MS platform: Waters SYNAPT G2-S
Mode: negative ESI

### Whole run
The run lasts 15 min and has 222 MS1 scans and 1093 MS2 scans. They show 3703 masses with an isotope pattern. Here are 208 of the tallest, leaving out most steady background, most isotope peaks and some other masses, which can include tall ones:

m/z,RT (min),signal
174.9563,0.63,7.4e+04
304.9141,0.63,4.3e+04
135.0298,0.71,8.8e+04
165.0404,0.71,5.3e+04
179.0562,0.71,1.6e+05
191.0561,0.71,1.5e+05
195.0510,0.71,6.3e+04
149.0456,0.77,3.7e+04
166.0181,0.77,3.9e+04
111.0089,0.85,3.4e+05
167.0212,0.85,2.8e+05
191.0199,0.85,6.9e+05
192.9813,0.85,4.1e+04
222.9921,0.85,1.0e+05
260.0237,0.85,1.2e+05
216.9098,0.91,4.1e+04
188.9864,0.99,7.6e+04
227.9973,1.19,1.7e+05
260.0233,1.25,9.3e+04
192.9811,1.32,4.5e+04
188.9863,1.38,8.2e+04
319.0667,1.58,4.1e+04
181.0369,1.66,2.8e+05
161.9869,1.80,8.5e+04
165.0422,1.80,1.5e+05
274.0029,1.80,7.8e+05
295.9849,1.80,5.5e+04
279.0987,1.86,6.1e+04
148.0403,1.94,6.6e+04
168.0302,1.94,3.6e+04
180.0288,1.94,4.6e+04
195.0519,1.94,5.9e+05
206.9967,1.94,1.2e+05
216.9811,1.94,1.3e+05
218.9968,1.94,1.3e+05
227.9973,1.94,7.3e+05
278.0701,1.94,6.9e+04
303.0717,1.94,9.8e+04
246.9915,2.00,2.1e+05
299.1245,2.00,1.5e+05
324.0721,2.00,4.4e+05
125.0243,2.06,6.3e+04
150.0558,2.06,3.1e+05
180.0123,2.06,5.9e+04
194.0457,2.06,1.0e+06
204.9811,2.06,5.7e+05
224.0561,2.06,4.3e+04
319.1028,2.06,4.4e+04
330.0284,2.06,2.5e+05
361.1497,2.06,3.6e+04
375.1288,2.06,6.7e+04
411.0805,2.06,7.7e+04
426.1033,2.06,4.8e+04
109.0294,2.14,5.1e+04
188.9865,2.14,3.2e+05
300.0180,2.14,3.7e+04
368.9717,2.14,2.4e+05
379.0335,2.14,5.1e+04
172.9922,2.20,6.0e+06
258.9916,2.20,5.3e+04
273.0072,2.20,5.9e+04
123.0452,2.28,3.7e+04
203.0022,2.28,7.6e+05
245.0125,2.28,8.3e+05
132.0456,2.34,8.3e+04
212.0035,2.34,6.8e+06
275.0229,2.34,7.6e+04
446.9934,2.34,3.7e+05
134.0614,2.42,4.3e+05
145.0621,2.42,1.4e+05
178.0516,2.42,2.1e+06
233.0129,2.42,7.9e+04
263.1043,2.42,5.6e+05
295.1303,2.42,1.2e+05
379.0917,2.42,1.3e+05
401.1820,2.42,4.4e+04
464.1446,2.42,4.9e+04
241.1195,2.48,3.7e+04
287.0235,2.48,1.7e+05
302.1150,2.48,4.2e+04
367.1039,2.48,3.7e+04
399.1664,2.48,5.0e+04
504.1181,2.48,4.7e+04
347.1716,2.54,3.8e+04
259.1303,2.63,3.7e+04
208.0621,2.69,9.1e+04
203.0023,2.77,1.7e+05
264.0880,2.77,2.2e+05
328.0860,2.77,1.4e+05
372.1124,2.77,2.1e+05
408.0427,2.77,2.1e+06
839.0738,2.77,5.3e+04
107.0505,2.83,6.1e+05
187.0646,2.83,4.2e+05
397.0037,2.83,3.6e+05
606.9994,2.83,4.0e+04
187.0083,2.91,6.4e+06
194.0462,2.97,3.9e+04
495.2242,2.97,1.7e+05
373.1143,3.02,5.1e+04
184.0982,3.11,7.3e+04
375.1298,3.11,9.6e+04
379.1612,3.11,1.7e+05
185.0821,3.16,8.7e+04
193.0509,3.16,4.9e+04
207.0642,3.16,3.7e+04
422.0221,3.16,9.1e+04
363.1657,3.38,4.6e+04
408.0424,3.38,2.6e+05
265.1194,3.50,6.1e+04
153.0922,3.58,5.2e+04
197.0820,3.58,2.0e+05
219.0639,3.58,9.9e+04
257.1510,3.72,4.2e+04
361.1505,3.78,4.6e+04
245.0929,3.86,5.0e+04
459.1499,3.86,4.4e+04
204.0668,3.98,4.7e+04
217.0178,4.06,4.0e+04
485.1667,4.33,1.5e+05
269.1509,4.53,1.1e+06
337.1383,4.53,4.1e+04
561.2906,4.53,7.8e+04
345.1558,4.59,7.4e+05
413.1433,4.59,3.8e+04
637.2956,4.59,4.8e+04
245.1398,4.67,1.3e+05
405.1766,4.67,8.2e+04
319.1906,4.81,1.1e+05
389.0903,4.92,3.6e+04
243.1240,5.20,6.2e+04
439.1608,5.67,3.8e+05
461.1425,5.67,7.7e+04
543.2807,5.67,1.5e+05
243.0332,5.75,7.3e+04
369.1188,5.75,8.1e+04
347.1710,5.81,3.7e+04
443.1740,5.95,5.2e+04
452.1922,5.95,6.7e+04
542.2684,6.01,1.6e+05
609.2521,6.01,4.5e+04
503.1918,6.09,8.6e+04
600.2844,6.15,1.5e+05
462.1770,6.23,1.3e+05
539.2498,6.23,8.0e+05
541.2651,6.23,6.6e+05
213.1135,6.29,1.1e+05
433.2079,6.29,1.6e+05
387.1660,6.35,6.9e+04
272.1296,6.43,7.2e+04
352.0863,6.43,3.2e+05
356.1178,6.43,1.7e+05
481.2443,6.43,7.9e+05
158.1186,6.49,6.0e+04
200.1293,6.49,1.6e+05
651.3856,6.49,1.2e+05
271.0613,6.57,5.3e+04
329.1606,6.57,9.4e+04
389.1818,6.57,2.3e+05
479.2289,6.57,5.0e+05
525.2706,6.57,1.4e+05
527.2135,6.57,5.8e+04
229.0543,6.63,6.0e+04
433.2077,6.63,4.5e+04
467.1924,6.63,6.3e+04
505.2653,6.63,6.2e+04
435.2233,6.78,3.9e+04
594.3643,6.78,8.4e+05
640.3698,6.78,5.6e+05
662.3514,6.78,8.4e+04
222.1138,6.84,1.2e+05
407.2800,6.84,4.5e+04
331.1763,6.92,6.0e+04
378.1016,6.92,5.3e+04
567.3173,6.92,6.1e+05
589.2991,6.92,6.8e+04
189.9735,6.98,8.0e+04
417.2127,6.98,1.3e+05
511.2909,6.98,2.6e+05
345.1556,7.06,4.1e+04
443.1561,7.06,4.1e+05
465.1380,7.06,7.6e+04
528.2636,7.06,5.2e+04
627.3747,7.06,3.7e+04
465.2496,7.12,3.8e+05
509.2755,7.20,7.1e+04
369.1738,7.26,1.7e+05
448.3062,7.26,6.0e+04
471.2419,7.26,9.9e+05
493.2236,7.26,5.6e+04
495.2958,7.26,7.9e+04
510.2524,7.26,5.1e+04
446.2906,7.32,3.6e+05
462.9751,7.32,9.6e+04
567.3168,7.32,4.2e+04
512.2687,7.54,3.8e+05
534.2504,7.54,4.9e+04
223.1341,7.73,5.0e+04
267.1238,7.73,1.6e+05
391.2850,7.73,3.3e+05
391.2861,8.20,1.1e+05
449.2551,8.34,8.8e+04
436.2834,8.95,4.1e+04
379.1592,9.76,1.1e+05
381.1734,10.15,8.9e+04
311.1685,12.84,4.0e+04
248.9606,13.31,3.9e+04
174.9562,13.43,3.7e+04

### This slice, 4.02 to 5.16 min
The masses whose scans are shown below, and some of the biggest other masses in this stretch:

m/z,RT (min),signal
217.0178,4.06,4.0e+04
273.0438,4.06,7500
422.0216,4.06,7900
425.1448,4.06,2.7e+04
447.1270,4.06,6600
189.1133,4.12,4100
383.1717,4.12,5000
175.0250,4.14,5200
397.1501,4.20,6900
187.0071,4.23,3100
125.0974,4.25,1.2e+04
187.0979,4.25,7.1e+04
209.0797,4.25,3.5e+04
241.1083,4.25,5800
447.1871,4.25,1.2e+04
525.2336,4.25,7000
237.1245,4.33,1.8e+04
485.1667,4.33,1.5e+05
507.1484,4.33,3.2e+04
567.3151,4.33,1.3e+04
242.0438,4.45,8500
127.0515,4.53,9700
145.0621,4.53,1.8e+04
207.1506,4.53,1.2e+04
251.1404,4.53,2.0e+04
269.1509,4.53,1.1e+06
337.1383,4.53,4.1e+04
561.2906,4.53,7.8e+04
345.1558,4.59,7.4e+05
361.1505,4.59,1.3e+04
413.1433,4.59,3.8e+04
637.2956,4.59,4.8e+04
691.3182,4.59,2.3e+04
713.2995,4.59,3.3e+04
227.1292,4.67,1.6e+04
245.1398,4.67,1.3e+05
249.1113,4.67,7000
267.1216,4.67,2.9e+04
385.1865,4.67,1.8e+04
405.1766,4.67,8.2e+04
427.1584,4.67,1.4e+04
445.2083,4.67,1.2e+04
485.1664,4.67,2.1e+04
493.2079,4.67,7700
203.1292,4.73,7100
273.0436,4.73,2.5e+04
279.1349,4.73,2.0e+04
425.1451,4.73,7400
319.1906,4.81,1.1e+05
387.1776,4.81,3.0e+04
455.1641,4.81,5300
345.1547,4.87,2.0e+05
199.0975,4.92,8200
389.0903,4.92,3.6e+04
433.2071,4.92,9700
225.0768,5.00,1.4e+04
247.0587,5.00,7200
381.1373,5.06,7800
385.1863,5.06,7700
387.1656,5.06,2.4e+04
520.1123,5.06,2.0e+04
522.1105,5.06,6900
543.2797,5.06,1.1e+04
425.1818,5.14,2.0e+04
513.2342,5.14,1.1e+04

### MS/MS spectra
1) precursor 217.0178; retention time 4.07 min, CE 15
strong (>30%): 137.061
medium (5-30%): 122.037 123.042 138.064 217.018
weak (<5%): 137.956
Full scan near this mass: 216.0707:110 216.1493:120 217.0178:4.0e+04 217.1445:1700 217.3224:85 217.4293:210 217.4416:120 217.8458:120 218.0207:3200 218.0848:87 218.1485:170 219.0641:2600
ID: Likely formula C8H10O5S ([M-H]-, ion C8H9O5S-). Class: Organic sulfuric acids and derivatives. This scan alone may not settle the call.
Fragment ions: 217.018 precursor | 137.061 C8H9O2-
Structure candidates for C8H10O5S [M-H]-, most likely first: (5-ethyl-2-hydroxyphenyl)oxidanesulfonic acid, CCc1ccc(O)c(OS(=O)(=O)O)c1: 0.14 | 2-methoxy-4-methylphenol sulfate, COc1cc(C)ccc1OS(=O)(=O)O: 0.07 | none of these: 0.79

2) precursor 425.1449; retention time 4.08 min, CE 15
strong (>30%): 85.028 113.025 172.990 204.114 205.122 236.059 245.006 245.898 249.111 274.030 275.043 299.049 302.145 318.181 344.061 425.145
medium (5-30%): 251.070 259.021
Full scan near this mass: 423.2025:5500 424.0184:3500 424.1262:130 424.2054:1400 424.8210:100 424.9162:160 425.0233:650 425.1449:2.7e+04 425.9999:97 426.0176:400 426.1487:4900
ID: Tentative composition C20H25O10-. This scan alone may not settle the call. Much of the strong signal is not assigned to this ion.

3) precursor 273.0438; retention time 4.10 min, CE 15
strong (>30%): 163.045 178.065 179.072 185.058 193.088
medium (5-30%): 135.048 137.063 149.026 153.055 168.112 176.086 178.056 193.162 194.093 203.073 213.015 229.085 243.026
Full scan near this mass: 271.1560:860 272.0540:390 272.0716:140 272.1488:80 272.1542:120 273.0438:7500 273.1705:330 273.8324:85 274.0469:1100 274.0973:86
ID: Tentative composition C11H13O6S-.

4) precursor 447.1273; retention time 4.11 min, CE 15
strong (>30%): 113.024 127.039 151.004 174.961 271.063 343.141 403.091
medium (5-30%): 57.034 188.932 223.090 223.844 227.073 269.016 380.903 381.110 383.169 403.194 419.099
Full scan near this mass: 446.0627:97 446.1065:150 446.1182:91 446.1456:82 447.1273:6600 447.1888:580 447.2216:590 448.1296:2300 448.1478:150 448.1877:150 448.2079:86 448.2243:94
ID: Ion formula C20H24NaO10-; adduct and structure open. Another ion of the same compound would help confirm this.

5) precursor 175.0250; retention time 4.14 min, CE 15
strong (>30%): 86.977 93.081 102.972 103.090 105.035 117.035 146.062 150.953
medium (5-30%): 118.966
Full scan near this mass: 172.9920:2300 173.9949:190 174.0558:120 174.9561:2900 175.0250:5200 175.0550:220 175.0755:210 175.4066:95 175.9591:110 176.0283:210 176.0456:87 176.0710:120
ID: Tentative composition C6H7O6-. This scan alone may not settle the call. Much of the strong signal is not assigned to this ion.

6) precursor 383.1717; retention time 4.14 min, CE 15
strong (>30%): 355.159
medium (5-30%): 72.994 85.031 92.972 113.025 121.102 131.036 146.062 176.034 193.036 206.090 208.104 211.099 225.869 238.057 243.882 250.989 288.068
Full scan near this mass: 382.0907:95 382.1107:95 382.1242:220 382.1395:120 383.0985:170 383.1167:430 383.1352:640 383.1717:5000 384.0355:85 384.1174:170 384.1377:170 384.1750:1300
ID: Tentative composition C19H27O8-. This scan alone may not settle the call. Much of the strong signal is not assigned to this ion.

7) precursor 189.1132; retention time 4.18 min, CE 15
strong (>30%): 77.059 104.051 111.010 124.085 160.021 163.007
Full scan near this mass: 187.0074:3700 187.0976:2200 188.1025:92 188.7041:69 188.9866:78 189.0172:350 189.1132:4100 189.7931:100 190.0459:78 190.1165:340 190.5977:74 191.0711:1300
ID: Tentative composition C9H17O4-. Much of the strong signal is not assigned to this ion.

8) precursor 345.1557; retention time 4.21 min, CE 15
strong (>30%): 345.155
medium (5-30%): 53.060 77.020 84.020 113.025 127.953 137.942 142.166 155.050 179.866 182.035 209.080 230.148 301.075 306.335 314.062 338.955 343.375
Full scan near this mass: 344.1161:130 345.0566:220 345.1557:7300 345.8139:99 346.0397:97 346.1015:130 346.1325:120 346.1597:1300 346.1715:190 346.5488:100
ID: Tentative composition C16H25O8-. This scan alone may not settle the call.

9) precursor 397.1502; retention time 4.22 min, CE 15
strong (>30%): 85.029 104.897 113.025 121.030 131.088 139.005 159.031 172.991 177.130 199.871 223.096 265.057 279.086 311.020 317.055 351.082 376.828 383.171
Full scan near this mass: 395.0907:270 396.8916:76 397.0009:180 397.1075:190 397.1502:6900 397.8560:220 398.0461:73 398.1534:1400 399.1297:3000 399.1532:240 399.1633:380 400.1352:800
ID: Tentative composition C19H25O9-.

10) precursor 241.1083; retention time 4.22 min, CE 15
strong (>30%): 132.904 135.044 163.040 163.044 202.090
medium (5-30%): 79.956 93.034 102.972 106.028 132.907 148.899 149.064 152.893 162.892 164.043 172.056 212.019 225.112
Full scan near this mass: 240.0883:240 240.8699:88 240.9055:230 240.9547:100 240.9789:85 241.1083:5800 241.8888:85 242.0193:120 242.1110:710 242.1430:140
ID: Tentative composition C12H17O5-. Much of the strong signal is not assigned to this ion.

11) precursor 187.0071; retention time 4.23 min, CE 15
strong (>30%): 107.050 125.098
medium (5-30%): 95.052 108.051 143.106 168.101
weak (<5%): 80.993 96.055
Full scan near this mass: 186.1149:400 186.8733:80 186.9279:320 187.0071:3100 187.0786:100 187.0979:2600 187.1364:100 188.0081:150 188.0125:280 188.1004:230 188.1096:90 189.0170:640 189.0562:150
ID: Likely formula C7H8O4S ([M-H]-, ion C7H7O4S-). This scan alone may not settle the call. The spectrum may be mixed.
Fragment ions: 107.050 C7H7O-
Structure candidates for C7H8O4S [M-H]-, most likely first: (3-methylphenyl) hydrogen sulfate, Cc1cccc(OS(=O)(=O)O)c1: 0.08 | p-Cresol sulfate, Cc1ccc(OS(=O)(=O)O)cc1: 0.06 | none of these: 0.86

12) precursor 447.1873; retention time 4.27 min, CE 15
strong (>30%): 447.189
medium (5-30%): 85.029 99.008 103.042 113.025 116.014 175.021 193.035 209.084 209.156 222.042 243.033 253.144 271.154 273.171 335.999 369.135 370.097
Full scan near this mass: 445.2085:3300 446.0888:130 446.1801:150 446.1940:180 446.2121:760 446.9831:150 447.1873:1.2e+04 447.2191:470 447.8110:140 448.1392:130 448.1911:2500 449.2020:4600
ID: Tentative composition C20H31O11-.

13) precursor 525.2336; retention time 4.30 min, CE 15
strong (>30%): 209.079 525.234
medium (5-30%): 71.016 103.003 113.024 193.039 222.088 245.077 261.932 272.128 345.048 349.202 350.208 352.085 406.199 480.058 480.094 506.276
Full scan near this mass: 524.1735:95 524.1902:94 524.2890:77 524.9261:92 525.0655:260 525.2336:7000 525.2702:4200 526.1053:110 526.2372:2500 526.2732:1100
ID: Precursor loses C6H8O6 to 349.202.

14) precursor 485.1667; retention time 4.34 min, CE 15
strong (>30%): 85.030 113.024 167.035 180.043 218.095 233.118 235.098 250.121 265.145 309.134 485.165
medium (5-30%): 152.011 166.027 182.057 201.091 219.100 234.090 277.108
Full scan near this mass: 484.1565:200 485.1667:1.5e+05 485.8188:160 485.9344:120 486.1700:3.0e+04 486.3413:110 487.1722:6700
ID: Likely formula C22H30O12 ([M-H]-, ion C22H29O12-).
Fragment ions: 485.165 precursor | 309.134 C16H21O6- | 277.108 C15H17O5- | 265.145 C15H21O4- | 235.098 C13H15O4- | 233.118 C14H17O3- | 201.091 C13H13O2- | 167.035 C8H7O4- | 113.024 C5H5O3- | 85.030 C4H5O2-

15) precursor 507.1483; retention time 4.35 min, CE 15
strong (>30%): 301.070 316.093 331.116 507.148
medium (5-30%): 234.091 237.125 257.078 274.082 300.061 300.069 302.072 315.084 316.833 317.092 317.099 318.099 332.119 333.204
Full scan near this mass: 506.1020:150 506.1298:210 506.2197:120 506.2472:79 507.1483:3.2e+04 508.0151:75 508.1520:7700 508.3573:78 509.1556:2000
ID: Comes out with scan 14, and together they fit one molecule, C22H30O12, as [M-H]- there and [M+Na-2H]- here. The ion is then C22H28NaO12-.
Fragment ions: 507.148 precursor | 331.116 C16H20NaO6- | 315.084 C15H16NaO6- | 257.078 C13H14NaO4- | 237.125 C15H18NaO-

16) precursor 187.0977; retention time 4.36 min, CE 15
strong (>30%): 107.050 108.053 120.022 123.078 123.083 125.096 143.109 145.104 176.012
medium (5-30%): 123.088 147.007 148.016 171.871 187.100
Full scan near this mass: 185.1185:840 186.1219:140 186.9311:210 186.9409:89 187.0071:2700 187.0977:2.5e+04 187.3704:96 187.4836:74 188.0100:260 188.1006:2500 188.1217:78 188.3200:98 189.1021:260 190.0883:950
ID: Likely formula C9H16O4 ([M-H]-, ion C9H15O4-). Much of the strong signal is not assigned to this ion.

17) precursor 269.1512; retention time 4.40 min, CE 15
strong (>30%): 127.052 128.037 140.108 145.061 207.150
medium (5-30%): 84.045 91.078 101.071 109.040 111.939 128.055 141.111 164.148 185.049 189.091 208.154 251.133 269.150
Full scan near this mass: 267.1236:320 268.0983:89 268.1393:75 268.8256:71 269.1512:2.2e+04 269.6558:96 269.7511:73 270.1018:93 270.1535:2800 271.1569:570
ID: Ion formula C13H21N2O4-; adduct and structure open. Class: Carboxylic acids and derivatives.
Fragment ions: 269.150 precursor | 207.150 C12H19N2O- | 189.091 C12H13O2- | 145.061 C5H9N2O3- | 140.108 C8H14NO- | 128.037 C5H6NO3- | 127.052 C5H7N2O2- | 109.040 C5H5N2O- | 101.071 C4H9N2O- | 84.045 C4H6NO-

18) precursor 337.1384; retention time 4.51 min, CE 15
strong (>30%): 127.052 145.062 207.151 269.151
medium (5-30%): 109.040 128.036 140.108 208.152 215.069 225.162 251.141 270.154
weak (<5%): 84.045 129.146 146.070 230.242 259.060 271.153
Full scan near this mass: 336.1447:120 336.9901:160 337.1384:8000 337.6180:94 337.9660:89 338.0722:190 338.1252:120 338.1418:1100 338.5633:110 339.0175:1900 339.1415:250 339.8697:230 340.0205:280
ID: Appears at about the same time as scan 17, and the two masses fit one molecule, C13H22N2O4, as [M-H]- there and [M-H+HCOONa]- here. The ion is then C14H22N2NaO6-.
Fragment ions: 251.141 C13H19N2O3- | 225.162 C12H21N2O2- | 207.151 C12H19N2O- | 140.108 C8H14NO- | 128.036 C5H6NO3- | 109.040 C5H5N2O-

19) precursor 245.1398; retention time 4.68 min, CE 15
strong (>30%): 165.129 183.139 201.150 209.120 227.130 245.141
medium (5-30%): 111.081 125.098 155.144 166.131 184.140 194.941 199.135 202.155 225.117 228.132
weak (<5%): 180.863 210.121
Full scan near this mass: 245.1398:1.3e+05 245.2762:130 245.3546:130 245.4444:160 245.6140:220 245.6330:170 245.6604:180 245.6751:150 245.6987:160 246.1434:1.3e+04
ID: Ion formula C12H21O5-; adduct and structure open.
Fragment ions: 227.130 C12H19O4- | 209.120 C12H17O3- | 201.150 C11H21O3- | 199.135 C11H19O3- | 183.139 C11H19O2- | 165.129 C11H17O- | 155.144 C10H19O- | 125.098 C8H13O- | 111.081 C7H11O-

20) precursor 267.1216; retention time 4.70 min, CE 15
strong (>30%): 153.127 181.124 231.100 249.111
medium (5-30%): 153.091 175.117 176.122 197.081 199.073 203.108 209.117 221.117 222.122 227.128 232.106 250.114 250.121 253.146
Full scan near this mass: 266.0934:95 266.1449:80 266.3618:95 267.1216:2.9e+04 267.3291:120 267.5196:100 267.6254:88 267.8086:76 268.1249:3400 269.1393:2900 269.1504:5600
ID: Appears at about the same time as scan 19, and together they fit one molecule, C12H22O5, as [M-H]- there and [M+Na-2H]- here. So this ion is probably C12H20NaO5-.
Fragment ions: 249.111 C12H18NaO4- | 221.117 C11H18NaO3- | 181.124 C11H17O2- | 153.127 C8H18NaO- | 153.091 C7H14NaO2-

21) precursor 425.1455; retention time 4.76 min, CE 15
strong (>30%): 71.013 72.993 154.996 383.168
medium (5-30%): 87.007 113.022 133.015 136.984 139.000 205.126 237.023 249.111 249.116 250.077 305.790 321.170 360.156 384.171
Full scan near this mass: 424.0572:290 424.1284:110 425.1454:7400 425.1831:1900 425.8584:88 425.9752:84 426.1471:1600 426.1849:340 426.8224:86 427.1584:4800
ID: Tentative composition C20H25O10-. Much of the strong signal is not assigned to this ion.

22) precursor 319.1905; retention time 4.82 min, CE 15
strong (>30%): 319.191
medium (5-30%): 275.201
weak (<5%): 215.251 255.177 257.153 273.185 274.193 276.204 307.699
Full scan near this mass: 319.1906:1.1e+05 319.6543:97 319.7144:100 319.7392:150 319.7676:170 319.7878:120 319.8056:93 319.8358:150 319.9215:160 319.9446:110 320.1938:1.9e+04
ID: Ion formula C19H27O4-; adduct and structure open.
Fragment ions: 319.191 precursor | 275.201 C18H27O2- | 273.185 C18H25O2- | 257.153 C17H21O2- | 255.177 C18H23O-

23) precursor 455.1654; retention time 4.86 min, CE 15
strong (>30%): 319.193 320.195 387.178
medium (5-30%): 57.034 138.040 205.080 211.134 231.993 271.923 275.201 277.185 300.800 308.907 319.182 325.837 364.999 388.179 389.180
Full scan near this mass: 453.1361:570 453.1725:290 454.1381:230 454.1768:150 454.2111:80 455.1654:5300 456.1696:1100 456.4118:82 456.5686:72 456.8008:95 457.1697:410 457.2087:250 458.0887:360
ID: No confident match or formula.

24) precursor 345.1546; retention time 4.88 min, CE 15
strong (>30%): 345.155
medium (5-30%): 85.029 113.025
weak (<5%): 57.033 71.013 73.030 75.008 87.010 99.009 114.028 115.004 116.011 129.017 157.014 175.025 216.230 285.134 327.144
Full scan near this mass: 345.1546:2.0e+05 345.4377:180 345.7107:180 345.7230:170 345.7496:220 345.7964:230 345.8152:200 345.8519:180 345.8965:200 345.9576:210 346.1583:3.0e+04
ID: Ion formula C16H25O8-; adduct and structure open.
Fragment ions: 345.155 precursor | 327.144 C16H23O7- | 285.134 C14H21O6- | 175.025 C6H7O6- | 157.014 C6H5O5- | 115.004 C4H3O4- | 113.025 C5H5O3- | 99.009 C4H3O3- | 87.010 C3H3O3- | 85.029 C4H5O2- | 75.008 C2H3O3- | 73.030 C3H5O2- | 71.013 C3H3O2- | 57.033 C3H5O-

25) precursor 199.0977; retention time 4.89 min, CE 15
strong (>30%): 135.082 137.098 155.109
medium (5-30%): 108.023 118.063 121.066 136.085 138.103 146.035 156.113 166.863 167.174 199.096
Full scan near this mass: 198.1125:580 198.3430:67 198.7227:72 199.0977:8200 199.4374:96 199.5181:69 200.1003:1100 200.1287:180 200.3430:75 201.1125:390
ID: Likely formula C10H16O4 ([M-H]-, ion C10H15O4-).
Fragment ions: 199.096 precursor | 155.109 C9H15O2- | 137.098 C9H13O- | 135.082 C9H11O- | 121.066 C8H9O-

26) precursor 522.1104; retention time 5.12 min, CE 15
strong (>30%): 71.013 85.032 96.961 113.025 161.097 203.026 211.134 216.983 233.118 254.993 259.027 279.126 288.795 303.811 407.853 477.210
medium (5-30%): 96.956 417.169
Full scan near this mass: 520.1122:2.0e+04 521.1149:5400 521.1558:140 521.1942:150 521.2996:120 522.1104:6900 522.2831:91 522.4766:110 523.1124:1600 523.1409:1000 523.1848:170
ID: Unknown.

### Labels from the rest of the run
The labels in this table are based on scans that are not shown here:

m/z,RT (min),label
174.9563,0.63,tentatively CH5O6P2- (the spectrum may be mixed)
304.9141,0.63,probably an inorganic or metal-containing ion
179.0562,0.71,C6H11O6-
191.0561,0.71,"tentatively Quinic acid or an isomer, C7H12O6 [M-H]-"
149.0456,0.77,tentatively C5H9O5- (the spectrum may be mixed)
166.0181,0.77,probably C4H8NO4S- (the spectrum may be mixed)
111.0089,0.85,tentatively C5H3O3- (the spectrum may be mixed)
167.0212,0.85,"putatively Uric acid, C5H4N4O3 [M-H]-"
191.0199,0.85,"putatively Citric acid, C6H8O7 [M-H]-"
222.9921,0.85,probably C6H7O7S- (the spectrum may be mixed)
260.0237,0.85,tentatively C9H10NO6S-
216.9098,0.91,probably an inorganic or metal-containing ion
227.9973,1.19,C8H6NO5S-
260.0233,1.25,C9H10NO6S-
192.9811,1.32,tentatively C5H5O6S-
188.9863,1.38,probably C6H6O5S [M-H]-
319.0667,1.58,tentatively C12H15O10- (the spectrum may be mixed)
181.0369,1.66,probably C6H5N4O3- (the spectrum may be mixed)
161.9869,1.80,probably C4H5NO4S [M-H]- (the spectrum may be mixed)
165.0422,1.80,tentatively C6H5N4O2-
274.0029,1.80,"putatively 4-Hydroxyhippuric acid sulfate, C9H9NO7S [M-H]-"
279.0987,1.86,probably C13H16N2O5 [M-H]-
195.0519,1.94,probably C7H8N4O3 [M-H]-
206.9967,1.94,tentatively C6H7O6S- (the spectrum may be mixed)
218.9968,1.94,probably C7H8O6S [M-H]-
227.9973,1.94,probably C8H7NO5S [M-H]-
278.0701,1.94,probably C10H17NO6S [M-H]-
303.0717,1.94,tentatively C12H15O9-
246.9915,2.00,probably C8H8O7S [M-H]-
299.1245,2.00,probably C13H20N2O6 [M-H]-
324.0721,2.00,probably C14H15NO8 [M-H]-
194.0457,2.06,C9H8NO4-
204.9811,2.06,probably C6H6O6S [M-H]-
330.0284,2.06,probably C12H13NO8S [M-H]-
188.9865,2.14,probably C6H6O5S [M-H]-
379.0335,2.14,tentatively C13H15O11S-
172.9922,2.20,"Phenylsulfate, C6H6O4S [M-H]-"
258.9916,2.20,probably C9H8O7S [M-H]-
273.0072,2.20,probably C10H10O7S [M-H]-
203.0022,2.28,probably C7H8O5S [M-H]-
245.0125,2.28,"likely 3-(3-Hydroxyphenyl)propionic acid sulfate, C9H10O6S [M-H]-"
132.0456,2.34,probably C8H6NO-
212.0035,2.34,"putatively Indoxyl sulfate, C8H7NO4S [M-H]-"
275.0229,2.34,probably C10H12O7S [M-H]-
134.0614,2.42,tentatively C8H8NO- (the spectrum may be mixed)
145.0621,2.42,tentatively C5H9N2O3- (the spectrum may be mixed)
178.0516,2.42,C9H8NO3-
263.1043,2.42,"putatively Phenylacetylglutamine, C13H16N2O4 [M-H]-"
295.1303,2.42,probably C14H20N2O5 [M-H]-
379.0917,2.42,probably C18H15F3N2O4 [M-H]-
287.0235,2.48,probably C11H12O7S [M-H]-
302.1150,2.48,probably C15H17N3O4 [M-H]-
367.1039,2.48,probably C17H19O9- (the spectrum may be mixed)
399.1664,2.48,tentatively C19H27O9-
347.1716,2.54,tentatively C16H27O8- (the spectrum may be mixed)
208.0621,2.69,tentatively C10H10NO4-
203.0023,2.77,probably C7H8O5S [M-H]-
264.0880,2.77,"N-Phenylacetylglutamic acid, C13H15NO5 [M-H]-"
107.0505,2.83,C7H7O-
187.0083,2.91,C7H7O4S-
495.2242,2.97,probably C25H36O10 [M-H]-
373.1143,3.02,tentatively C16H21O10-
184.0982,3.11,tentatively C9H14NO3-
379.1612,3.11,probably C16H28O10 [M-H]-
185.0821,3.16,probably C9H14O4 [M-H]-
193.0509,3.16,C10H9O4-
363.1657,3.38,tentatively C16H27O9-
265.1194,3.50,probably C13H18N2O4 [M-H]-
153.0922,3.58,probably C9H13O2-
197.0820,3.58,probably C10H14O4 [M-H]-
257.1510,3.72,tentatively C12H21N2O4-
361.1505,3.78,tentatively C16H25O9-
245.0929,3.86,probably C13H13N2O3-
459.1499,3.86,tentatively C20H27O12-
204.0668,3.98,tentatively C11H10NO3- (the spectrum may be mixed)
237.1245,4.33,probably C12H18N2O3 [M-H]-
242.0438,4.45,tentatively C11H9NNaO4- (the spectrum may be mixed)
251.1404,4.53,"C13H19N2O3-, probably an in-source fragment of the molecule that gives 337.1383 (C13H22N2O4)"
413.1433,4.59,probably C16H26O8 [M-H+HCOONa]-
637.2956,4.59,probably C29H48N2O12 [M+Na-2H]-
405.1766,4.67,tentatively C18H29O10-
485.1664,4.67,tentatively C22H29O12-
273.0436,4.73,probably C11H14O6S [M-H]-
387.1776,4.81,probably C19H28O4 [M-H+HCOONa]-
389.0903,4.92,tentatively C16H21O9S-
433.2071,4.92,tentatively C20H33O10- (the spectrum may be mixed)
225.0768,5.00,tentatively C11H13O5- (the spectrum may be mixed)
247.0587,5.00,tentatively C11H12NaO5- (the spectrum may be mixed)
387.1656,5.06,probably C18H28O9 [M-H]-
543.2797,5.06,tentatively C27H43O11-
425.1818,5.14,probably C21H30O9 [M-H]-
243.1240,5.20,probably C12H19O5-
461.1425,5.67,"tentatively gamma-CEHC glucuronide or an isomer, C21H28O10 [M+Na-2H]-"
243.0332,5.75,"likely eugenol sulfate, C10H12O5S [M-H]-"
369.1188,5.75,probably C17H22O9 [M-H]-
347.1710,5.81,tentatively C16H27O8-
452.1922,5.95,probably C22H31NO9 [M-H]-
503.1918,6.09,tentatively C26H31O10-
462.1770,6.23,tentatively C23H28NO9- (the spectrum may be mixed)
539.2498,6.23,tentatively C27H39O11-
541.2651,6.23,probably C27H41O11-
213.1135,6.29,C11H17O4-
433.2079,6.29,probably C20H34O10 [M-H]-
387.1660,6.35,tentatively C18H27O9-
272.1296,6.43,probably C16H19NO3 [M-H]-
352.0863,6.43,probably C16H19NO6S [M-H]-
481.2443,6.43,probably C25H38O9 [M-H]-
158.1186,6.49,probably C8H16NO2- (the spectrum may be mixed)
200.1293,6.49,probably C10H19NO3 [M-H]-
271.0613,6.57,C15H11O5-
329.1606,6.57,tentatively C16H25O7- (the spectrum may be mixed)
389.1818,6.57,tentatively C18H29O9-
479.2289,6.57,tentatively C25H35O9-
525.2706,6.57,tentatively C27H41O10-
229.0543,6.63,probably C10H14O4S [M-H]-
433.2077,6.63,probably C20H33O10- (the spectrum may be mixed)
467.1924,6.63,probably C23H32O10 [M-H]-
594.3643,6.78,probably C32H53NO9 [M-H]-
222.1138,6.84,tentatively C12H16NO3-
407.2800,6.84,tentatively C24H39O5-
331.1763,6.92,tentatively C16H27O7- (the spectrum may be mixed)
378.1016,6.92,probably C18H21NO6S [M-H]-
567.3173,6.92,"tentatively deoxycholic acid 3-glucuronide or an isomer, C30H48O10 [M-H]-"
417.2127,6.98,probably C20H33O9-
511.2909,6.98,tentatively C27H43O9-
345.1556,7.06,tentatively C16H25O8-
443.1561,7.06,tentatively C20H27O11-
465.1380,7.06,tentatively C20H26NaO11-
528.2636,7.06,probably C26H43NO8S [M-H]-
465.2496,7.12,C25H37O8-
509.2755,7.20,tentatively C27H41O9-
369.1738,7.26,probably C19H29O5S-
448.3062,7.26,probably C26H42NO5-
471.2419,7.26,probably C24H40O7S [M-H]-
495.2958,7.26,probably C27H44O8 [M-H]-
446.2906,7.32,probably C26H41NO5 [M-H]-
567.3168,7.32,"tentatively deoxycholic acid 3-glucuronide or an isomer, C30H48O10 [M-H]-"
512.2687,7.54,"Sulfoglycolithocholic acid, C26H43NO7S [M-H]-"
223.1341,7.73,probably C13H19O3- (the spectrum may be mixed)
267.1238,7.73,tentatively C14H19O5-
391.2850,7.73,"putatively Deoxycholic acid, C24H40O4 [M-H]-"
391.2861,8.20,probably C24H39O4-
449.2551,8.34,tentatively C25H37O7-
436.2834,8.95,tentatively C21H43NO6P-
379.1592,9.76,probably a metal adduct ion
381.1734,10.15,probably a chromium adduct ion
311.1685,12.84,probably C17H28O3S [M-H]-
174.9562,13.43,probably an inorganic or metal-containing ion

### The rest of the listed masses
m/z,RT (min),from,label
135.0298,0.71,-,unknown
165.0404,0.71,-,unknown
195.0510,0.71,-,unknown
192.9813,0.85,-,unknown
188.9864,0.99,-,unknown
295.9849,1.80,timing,probably [M+Na-2H]- of the molecule that gives 274.0029 (putatively 4-Hydroxyhippuric acid sulfate)
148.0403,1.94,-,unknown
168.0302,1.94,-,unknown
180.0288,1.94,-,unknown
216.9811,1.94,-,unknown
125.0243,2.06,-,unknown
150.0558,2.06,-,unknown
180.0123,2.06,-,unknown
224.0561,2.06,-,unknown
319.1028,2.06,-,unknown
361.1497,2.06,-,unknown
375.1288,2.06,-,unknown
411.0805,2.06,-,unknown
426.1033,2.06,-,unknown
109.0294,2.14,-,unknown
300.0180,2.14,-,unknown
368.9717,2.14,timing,probably [2M+Na-2H]- of the molecule that gives 172.9922 (Phenylsulfate)
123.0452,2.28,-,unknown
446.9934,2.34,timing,probably [2M+Na-2H]- of the molecule that gives 212.0035 (putatively Indoxyl sulfate)
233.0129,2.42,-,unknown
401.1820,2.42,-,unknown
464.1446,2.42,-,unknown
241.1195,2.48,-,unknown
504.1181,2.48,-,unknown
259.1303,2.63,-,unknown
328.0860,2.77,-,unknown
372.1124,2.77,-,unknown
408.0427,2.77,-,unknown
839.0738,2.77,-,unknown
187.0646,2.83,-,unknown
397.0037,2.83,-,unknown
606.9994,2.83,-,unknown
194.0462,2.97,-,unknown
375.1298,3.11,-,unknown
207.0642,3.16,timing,probably [M+Na-2H]- of the molecule that gives 185.0821 (C9H14O4)
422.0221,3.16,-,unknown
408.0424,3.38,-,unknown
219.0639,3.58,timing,probably [M+Na-2H]- of the molecule that gives 197.0820 (C10H14O4)
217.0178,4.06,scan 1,probably C8H10O5S [M-H]-
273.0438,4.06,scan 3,tentatively C11H13O6S-
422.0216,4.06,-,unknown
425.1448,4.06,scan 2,tentatively C20H25O10- (the spectrum may be mixed)
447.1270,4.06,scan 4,probably C20H24NaO10-
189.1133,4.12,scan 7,tentatively C9H17O4- (the spectrum may be mixed)
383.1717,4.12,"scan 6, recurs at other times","tentatively C19H27O8- (the spectrum may be mixed) (perhaps background, or a peak's tail)"
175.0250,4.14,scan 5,tentatively C6H7O6- (the spectrum may be mixed)
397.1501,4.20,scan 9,tentatively C19H25O9-
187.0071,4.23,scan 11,probably C7H8O4S [M-H]- (the spectrum may be mixed)
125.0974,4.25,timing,probably an in-source fragment of the molecule that gives 187.0979 (C9H16O4)
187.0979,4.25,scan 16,probably C9H16O4 [M-H]- (the spectrum may be mixed)
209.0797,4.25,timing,probably [M+Na-2H]- of the molecule that gives 187.0979 (C9H16O4)
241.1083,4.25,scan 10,tentatively C12H17O5- (the spectrum may be mixed)
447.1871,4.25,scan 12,tentatively C20H31O11-
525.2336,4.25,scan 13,unknown
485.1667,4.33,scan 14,probably C22H30O12 [M-H]-
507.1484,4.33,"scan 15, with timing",probably [M+Na-2H]- of the molecule that gives 485.1667 (C22H30O12)
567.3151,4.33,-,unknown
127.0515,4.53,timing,probably an in-source fragment of the molecule that gives 337.1383 (C13H22N2O4)
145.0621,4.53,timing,probably an in-source fragment of the molecule that gives 337.1383 (C13H22N2O4)
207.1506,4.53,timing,probably an in-source fragment of the molecule that gives 337.1383 (C13H22N2O4)
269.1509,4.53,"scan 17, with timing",probably [M-H]- of the molecule that gives 337.1383 (C13H22N2O4)
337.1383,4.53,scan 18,probably C13H22N2O4 [M-H+HCOONa]-
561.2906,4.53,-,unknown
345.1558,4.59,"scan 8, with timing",probably [M-H]- of the molecule that gives 413.1433 (C16H26O8)
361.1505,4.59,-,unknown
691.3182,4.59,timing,probably [2M-H]- of the molecule that gives 413.1433 (C16H26O8)
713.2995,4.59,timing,probably [2M+Na-2H]- of the molecule that gives 413.1433 (C16H26O8)
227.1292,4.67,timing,probably [M-H-H2O]- of the molecule that gives 245.1398 (C12H22O5)
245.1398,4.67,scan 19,"C12H21O5-, which with 267.1216 and 227.1292 fits [M-H]- of C12H22O5"
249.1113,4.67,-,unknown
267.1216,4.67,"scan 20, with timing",probably [M+Na-2H]- of the molecule that gives 245.1398 (C12H22O5)
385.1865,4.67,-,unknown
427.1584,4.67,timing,probably [M-H+CH3COONa]- of the molecule that gives 413.1433 (C16H26O8)
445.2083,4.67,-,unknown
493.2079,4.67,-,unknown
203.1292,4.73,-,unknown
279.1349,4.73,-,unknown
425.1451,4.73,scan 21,tentatively C20H25O10- (the spectrum may be mixed)
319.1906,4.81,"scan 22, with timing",probably [M-H]- of the molecule that gives 387.1776 (C19H28O4)
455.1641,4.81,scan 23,unknown
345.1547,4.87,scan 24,C16H25O8-
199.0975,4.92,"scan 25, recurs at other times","probably C10H16O4 [M-H]- (perhaps background, or a peak's tail)"
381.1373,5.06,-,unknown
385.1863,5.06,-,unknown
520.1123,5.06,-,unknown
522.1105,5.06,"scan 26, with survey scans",probably an isotope peak of 520.1123
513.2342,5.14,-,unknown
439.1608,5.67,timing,probably [M-H]- of the molecule that gives 461.1425 (tentatively gamma-CEHC glucuronide or an isomer)
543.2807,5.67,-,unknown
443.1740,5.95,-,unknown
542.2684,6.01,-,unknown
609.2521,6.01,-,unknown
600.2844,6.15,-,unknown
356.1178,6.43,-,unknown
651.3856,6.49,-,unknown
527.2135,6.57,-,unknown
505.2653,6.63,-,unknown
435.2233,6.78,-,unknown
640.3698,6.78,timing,probably [M+HCOO]- of the molecule that gives 594.3643 (C32H53NO9)
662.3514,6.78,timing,probably [M-H+HCOONa]- of the molecule that gives 594.3643 (C32H53NO9)
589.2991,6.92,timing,probably [M+Na-2H]- of the molecule that gives 567.3173 (tentatively deoxycholic acid 3-glucuronide or an isomer)
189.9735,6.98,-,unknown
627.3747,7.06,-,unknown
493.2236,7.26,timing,probably [M+Na-2H]- of the molecule that gives 471.2419 (C24H40O7S)
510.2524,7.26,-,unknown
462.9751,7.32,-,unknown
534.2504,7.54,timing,probably [M+Na-2H]- of the molecule that gives 512.2687 (Sulfoglycolithocholic acid)
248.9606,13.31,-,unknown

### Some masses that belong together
- At 1.80 min, 2 masses probably come from one molecule, putatively 4-Hydroxyhippuric acid sulfate (C9H9NO7S): 274.0029 [M-H]- and 295.9849 [M+Na-2H]-.
- At 2.20 min, 2 masses probably come from one molecule, Phenylsulfate (C6H6O4S): 172.9922 [M-H]- and 368.9717 [2M+Na-2H]-.
- At 2.34 min, 2 masses probably come from one molecule, putatively Indoxyl sulfate (C8H7NO4S): 212.0035 [M-H]- and 446.9934 [2M+Na-2H]-.
- At 3.16 min, 2 masses probably come from one molecule, C9H14O4: 185.0821 [M-H]- and 207.0642 [M+Na-2H]-.
- At 3.58 min, 2 masses probably come from one molecule, C10H14O4: 197.0820 [M-H]- and 219.0639 [M+Na-2H]-.
- At 4.25 min, 3 masses probably come from one molecule, C9H16O4: 187.0979 [M-H]-, 209.0797 [M+Na-2H]- and 125.0974 fragment.
- At 4.33 min, 2 masses probably come from one molecule, C22H30O12: 485.1667 [M-H]- and 507.1484 [M+Na-2H]-.
- At 4.53 min, 6 masses probably come from one molecule, C13H22N2O4: 337.1383 [M-H+HCOONa]-, 269.1509 [M-H]-, 127.0515 fragment, 145.0621 fragment, 207.1506 fragment and 251.1404 fragment.
- At 4.59 min, 5 masses probably come from one molecule, C16H26O8: 413.1433 [M-H+HCOONa]-, 345.1558 [M-H]-, 427.1584 [M-H+CH3COONa]-, 691.3182 [2M-H]- and 713.2995 [2M+Na-2H]-.
- At 4.67 min, 3 masses probably come from one molecule, C12H22O5: 245.1398 [M-H]-, 267.1216 [M+Na-2H]- and 227.1292 [M-H-H2O]-.
- At 4.81 min, 2 masses probably come from one molecule, C19H28O4: 387.1776 [M-H+HCOONa]- and 319.1906 [M-H]-.
- At 5.67 min, 2 masses probably come from one molecule, tentatively gamma-CEHC glucuronide or an isomer (C21H28O10): 461.1425 [M+Na-2H]- and 439.1608 [M-H]-.
- At 6.78 min, 3 masses probably come from one molecule, C32H53NO9: 594.3643 [M-H]-, 640.3698 [M+HCOO]- and 662.3514 [M-H+HCOONa]-.
- At 6.92 min, 2 masses probably come from one molecule, tentatively deoxycholic acid 3-glucuronide or an isomer (C30H48O10): 567.3173 [M-H]- and 589.2991 [M+Na-2H]-.
- At 7.26 min, 2 masses probably come from one molecule, C24H40O7S: 471.2419 [M-H]- and 493.2236 [M+Na-2H]-.
- At 7.54 min, 2 masses probably come from one molecule, Sulfoglycolithocholic acid (C26H43NO7S): 512.2687 [M-H]- and 534.2504 [M+Na-2H]-.